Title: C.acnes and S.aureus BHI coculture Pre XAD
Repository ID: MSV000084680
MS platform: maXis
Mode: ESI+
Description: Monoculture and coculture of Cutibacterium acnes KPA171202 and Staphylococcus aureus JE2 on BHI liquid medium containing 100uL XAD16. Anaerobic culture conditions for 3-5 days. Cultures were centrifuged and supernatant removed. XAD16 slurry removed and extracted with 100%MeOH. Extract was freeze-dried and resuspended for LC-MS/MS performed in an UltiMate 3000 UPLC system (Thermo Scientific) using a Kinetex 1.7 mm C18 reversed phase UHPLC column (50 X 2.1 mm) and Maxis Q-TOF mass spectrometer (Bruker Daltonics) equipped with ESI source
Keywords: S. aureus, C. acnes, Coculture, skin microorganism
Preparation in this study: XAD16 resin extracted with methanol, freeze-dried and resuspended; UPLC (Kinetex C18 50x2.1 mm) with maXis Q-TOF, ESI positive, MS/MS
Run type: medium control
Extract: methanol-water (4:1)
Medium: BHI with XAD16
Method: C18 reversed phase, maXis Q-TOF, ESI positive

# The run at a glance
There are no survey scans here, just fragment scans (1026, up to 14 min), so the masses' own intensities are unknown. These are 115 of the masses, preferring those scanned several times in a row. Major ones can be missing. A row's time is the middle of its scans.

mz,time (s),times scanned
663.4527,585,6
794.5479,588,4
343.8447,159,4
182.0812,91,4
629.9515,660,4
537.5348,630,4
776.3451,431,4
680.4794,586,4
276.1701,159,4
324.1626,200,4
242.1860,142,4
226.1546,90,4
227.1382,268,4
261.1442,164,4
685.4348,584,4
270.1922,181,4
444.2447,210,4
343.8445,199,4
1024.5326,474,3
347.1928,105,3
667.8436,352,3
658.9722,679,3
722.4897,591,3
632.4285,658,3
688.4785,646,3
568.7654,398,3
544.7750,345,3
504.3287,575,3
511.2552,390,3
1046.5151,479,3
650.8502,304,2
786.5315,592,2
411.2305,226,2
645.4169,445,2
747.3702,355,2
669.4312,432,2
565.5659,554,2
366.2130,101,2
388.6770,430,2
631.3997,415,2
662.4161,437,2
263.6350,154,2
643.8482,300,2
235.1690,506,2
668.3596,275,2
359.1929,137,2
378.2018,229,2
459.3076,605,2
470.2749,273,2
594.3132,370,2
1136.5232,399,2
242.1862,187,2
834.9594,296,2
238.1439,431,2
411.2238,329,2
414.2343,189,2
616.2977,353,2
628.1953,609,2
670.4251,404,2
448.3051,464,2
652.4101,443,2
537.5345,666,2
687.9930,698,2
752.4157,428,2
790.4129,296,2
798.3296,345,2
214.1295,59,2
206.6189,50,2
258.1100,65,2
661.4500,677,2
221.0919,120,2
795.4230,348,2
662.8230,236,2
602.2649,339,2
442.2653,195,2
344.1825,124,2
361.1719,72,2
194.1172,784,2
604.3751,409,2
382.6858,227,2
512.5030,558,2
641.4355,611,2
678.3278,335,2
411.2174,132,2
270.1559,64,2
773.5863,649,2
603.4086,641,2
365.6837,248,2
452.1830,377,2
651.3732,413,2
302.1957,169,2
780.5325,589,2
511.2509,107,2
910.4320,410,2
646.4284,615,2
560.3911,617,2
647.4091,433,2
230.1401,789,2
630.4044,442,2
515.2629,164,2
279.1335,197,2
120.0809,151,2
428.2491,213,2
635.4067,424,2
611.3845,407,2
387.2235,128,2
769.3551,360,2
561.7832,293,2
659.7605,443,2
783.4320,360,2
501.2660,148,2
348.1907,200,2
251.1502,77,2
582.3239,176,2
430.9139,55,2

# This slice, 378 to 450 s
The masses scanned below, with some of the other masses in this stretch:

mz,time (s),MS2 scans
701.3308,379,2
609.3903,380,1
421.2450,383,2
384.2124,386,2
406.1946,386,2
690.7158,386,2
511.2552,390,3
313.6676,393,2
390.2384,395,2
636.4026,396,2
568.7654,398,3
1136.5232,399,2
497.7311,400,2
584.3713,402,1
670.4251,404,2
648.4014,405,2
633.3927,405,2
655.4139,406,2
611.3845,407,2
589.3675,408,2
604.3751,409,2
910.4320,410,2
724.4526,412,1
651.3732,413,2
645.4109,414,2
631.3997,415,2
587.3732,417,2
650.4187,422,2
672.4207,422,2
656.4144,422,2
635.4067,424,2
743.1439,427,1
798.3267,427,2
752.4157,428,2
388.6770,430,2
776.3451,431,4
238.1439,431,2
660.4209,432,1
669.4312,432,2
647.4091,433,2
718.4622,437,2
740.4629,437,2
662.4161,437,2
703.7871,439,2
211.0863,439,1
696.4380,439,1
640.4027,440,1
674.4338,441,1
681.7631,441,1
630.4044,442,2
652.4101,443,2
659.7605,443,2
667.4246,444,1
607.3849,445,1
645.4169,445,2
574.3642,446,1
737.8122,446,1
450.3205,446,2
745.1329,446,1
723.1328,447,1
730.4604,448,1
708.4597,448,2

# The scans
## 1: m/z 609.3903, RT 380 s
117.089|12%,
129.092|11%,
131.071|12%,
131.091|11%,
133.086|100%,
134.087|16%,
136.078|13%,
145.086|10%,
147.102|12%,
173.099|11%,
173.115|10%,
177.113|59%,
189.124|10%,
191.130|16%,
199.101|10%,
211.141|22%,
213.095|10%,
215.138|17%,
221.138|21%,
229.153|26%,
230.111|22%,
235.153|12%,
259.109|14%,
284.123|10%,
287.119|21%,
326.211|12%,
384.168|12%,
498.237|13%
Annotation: Fragments with one fitting formula: 147.102 C7H15O3+. No formula scored well. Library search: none.

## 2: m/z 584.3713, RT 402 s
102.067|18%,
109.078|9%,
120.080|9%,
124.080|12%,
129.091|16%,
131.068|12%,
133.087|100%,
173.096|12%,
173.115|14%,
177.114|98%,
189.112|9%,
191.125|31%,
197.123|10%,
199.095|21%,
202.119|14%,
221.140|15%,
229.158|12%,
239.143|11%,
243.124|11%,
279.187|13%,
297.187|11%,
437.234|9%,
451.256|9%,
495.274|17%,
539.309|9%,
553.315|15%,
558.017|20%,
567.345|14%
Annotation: Losses from the precursor: NH3 to 567.345. Fragments with one fitting formula: 129.091 C7H13O2+, 120.080 C8H10N+. No formula scored well. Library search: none.

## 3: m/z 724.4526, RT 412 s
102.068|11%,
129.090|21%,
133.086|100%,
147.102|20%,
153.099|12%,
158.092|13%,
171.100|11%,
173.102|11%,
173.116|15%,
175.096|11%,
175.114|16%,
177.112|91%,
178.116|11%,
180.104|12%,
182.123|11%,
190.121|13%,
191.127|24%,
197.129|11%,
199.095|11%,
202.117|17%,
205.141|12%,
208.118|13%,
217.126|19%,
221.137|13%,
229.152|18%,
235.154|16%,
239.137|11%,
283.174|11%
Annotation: Fragments with one fitting formula: 173.116 C9H17O3+, 158.092 C6H12N3O2+, 133.086 C6H13O3+. Possible markers: 133.086 (polyethylene glycol unit). No formula scored well. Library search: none.

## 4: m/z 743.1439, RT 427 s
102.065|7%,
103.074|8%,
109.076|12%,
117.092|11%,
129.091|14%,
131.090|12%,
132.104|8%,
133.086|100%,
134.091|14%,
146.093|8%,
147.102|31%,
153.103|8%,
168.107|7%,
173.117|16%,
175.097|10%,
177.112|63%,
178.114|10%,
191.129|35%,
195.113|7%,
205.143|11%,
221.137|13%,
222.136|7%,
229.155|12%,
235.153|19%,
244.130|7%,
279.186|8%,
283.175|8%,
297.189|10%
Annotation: Fragments with one fitting formula: 173.117 C9H17O3+, 129.091 C7H13O2+, 109.076 C6H9N2+. No formula scored well. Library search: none.

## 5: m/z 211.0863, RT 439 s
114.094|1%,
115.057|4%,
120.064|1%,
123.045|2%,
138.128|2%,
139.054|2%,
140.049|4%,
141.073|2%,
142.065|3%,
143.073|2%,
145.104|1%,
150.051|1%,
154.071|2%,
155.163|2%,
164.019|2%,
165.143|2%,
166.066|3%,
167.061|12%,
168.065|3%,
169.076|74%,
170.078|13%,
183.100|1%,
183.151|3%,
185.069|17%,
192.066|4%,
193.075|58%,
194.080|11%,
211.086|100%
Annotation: Tentative composition C13H11N2O+. The call may need more than this one scan.
Fragment ions:
- 211.086: precursor
- 193.075: C13H9N2+ (loss of H2O)
- 169.076: C11H9N2+ (loss of C2H2O)
- 140.049: C10H6N+ (loss of C3H5NO)
Structure candidates for C13H10N2O [M+H]+, most likely first:
- 1-acetyl beta carboline, CC(=O)c1nccc2c1[nH]c1ccccc12, p=13%
- none of these, p=87%

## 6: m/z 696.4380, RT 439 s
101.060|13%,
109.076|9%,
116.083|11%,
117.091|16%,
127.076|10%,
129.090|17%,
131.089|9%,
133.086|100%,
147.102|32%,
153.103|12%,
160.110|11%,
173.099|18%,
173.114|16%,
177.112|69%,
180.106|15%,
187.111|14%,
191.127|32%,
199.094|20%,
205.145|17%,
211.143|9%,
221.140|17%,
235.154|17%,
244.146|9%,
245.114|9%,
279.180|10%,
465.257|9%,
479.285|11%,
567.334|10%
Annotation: Tentatively HO-PEG15-OH, OCCOCCOCCOCCOCCOCCOCCOCCOCCOCCOCCOCCOCCOCCOCCO or a related isomer (C30H62O16, [M+NH4]+).
Fragment ions:
- 279.180: C13H27O6+
- 235.154: C11H23O5+
- 221.140: C13H19NO2+•
- 205.145: C13H19NO+•
- 191.127: C9H19O4+
- 187.111: C13H15O+
- 177.112: C8H17O4+
- 147.102: C7H15O3+
- 133.086: C6H13O3+
- 129.090: C7H13O2+
- 127.076: C7H11O2+
- 117.091: C6H13O2+
- 101.060: C5H9O2+
Structure candidates for C30H62O16 [M+NH4]+, most likely first:
- HO-PEG15-OH, OCCOCCOCCOCCOCCOCCOCCOCCOCCOCCOCCOCCOCCOCCOCCO, p=44%
- none of these, p=56%

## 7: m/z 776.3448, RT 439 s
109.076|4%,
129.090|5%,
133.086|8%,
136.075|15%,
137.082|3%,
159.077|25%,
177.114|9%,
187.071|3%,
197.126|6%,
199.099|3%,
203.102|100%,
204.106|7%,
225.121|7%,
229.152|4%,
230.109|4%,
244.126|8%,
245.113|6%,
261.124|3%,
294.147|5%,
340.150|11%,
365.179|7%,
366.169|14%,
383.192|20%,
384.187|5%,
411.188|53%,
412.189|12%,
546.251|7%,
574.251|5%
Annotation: C35H50N7O13+; most likely C35H49N7O13 as [M+H]+. No structure assigned. Class: Polypeptides.
Fragment ions:
- 574.251: C27H36N5O9+
- 546.251: C21H36N7O10+
- 383.192: C17H27N4O6+
- 366.169: C22H24NO4+
- 365.179: C16H29O9+
- 340.150: C15H22N3O6+
- 203.102: C8H15N2O4+
- 177.114: C9H13N4+
- 159.077: C6H11N2O3+
- 136.075: C8H10NO+
- 133.086: C6H13O3+

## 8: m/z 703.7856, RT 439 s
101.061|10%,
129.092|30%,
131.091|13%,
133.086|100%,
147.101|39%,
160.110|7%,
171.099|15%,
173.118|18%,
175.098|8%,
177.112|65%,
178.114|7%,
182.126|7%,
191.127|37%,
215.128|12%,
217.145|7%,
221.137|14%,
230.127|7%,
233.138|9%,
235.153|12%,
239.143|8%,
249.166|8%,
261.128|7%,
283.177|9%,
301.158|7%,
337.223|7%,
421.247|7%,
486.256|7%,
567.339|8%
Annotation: Fragments with one fitting formula: 147.101 C7H15O3+, 133.086 C6H13O3+. Possible markers: 133.086 (polyethylene glycol unit). No formula scored well. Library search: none.

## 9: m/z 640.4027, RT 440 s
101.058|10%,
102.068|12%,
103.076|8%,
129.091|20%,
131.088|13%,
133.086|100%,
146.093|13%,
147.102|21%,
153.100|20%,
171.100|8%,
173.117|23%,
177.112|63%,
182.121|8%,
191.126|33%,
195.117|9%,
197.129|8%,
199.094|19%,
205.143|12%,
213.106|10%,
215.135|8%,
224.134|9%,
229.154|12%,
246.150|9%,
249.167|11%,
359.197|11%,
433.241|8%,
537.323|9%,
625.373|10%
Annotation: Fragments with one fitting formula: 173.117 C9H17O3+, 133.086 C6H13O3+, 129.091 C7H13O2+. Possible markers: 133.086 (polyethylene glycol unit). No formula scored well. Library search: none.

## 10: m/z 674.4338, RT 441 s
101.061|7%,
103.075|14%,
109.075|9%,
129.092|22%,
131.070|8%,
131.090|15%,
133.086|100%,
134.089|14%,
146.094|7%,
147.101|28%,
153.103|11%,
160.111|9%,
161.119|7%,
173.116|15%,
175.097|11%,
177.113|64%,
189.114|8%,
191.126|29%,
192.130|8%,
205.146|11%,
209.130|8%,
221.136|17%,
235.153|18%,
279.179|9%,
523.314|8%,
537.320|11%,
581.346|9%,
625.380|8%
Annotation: Fragments with one fitting formula: 147.101 C7H15O3+, 131.070 C6H11O3+, 109.075 C6H9N2+, 103.075 C5H11O2+. No formula scored well. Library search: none.

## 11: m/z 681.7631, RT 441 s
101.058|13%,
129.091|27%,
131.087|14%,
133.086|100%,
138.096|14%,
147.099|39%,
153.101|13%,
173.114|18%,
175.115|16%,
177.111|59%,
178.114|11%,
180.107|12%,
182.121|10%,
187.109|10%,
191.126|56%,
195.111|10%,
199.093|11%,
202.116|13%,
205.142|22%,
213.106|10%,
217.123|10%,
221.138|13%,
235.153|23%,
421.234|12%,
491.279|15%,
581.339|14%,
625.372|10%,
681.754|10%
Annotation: Fragments with one fitting formula: 133.086 C6H13O3+, 129.091 C7H13O2+. Possible markers: 133.086 (polyethylene glycol unit). No formula scored well. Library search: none.

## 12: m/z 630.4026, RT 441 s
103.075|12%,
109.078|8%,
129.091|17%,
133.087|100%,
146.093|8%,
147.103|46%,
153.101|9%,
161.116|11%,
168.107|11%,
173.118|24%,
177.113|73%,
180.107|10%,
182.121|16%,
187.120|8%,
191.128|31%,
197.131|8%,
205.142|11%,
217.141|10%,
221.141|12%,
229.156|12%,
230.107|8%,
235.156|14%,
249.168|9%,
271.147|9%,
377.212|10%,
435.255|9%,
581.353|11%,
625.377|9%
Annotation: Fragments with one fitting formula: 129.091 C7H13O2+. No formula scored well. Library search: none.

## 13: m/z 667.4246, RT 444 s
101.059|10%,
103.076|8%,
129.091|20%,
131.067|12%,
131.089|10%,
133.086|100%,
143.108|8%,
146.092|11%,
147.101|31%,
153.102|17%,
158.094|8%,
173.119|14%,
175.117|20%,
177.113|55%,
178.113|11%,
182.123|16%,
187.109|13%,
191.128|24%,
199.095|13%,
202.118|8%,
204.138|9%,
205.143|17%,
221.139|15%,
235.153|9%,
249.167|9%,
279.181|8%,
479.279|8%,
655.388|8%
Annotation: Fragments with one fitting formula: 153.102 C8H13N2O+, 146.092 C5H12N3O2+, 133.086 C6H13O3+, 129.091 C7H13O2+. Possible markers: 133.086 (polyethylene glycol unit). No formula scored well. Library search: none.

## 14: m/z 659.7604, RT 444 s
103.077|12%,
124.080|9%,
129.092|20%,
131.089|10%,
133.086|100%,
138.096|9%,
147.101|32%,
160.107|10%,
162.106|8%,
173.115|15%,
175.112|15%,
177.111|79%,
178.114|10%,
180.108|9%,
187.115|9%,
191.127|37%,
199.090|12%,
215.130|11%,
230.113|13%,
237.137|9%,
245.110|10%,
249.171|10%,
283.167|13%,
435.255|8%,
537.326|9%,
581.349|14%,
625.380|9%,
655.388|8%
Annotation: Fragments with one fitting formula: 160.107 C6H14N3O2+. No formula scored well. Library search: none.

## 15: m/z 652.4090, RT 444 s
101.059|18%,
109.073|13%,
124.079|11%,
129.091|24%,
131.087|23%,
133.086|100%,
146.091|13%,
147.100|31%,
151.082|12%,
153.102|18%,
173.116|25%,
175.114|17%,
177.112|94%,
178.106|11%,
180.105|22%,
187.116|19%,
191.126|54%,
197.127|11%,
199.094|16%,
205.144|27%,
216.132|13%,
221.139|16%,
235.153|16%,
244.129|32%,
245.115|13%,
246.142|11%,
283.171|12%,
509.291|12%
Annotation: Tentatively HO-PEG14-OH, OCCOCCOCCOCCOCCOCCOCCOCCOCCOCCOCCOCCOCCOCCO or a related isomer (C28H58O15, [M+NH4]+).

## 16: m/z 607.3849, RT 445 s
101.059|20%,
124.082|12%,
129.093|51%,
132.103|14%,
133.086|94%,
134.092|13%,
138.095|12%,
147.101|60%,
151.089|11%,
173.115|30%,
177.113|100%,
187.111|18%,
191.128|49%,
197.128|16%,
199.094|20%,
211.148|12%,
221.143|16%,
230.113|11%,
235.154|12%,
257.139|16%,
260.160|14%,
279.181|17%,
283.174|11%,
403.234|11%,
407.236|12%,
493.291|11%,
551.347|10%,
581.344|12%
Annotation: Fragments with one fitting formula: 133.086 C6H13O3+. Possible markers: 133.086 (polyethylene glycol unit). No formula scored well. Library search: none.

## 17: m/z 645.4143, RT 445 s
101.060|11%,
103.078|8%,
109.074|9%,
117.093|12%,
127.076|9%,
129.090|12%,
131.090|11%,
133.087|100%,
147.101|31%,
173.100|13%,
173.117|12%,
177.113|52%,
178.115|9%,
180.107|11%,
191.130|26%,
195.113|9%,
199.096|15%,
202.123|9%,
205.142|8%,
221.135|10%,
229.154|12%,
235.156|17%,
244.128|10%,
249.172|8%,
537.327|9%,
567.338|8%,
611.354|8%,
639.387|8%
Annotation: Fragments with one fitting formula: 147.101 C7H15O3+. No formula scored well. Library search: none.

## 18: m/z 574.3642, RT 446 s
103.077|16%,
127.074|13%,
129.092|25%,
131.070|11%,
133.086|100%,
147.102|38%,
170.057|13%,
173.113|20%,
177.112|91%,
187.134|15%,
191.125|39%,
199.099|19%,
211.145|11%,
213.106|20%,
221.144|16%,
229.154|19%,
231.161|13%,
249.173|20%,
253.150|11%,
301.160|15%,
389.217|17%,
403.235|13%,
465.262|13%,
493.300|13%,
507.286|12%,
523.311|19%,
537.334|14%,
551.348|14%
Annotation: Fragments with one fitting formula: 147.102 C7H15O3+, 133.086 C6H13O3+, 131.070 C6H11O3+. Possible markers: 133.086 (polyethylene glycol unit). No formula scored well. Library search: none.

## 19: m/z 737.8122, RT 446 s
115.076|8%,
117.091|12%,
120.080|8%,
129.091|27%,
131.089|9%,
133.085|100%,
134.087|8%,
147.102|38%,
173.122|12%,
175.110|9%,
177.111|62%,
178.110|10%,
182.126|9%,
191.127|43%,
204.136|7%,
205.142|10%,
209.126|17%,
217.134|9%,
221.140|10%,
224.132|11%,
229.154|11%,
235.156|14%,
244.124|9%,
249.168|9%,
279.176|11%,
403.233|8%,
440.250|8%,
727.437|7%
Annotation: Fragments with one fitting formula: 147.102 C7H15O3+, 129.091 C7H13O2+, 117.091 C6H13O2+, 115.076 C6H11O2+. No formula scored well. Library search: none.

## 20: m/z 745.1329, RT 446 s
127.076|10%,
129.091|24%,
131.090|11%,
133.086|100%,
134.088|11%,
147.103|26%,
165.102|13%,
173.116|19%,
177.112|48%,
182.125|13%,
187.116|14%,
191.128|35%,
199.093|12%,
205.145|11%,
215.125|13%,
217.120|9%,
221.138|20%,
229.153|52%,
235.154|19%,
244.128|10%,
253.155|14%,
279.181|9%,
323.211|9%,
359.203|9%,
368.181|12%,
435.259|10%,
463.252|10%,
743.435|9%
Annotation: Fragments with one fitting formula: 165.102 C9H13N2O+, 133.086 C6H13O3+, 127.076 C7H11O2+. Possible markers: 133.086 (polyethylene glycol unit). No formula scored well. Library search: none.

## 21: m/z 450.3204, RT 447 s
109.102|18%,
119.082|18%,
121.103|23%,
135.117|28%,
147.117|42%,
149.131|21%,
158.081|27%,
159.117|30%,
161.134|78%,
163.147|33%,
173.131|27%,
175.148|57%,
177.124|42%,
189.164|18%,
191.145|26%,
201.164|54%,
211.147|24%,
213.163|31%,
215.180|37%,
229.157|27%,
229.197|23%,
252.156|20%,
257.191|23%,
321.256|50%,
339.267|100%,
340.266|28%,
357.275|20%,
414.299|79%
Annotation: [M+H]+ of C26H43NO5, probably Glycoursodeoxycholic acid, CC(CCC(=O)NCC(=O)O)C1CCC2C3C(O)CC4CC(O)CCC4(C)C3CCC12C.

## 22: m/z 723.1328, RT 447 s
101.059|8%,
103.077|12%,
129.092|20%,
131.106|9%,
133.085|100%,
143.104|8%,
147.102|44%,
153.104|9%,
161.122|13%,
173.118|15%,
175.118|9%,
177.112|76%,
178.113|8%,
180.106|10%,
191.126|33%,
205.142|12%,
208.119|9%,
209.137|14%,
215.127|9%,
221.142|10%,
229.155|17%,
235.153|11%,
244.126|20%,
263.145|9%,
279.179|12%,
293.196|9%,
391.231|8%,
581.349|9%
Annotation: Fragments with one fitting formula: 133.085 C6H13O3+, 101.059 C5H9O2+. Possible markers: 133.085 (polyethylene glycol unit). No formula scored well. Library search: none.

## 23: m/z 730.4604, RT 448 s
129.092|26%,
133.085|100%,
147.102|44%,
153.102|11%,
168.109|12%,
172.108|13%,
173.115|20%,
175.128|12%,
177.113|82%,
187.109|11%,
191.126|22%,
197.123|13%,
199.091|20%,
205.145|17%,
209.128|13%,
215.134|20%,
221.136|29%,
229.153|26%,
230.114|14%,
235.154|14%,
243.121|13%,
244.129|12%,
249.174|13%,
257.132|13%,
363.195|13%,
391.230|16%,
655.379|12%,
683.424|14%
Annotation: Fragments with one fitting formula: 172.108 C7H14N3O2+, 153.102 C8H13N2O+, 133.085 C6H13O3+. Possible markers: 133.085 (polyethylene glycol unit). No formula scored well. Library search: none.

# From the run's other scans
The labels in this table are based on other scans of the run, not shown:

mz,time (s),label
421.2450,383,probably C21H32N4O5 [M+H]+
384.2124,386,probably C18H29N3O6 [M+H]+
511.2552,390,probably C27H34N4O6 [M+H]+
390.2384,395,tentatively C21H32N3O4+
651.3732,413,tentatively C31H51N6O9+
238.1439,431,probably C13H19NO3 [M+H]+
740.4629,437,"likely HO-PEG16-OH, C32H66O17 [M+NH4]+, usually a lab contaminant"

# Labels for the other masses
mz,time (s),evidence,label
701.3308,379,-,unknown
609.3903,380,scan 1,unknown
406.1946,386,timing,probably [M+Na]+ of the molecule that gives 384.2124 (C18H29N3O6)
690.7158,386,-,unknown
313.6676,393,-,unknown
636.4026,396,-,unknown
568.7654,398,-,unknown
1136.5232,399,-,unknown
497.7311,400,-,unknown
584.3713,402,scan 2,unknown
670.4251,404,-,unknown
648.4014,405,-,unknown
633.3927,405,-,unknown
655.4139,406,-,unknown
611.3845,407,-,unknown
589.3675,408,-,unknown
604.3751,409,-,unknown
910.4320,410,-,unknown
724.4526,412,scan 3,unknown
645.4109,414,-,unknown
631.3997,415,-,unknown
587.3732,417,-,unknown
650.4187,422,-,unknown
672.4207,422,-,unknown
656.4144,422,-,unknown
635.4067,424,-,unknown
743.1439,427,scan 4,unknown
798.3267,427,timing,probably [M+Na]+ of the molecule that gives 776.3451 (C35H49N7O13)
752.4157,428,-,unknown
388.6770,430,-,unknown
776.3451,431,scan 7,probably C35H49N7O13 [M+H]+
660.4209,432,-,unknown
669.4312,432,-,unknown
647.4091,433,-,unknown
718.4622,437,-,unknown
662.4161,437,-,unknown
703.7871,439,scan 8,unknown
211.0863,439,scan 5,tentatively C13H11N2O+
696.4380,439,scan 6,"tentatively HO-PEG15-OH or an isomer, C30H62O16 [M+NH4]+, usually a lab contaminant"
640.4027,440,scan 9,unknown
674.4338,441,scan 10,unknown
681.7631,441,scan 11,unknown
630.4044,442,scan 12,unknown
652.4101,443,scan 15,"tentatively HO-PEG14-OH or an isomer, C28H58O15 [M+NH4]+, usually a lab contaminant"
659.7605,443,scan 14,unknown
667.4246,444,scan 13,unknown
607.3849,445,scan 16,unknown
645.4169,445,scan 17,unknown
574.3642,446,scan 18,unknown
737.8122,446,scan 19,unknown
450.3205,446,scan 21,"likely Glycoursodeoxycholic acid, C26H43NO5 [M+H]+"
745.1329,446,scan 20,unknown
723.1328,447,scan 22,unknown
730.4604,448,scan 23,unknown
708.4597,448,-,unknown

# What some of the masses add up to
- At 386 s, 2 masses probably come from one molecule, C18H29N3O6: 384.2124 [M+H]+ and 406.1946 [M+Na]+.
- At 431 s, 2 masses probably come from one molecule, C35H49N7O13: 776.3451 [M+H]+ and 798.3267 [M+Na]+.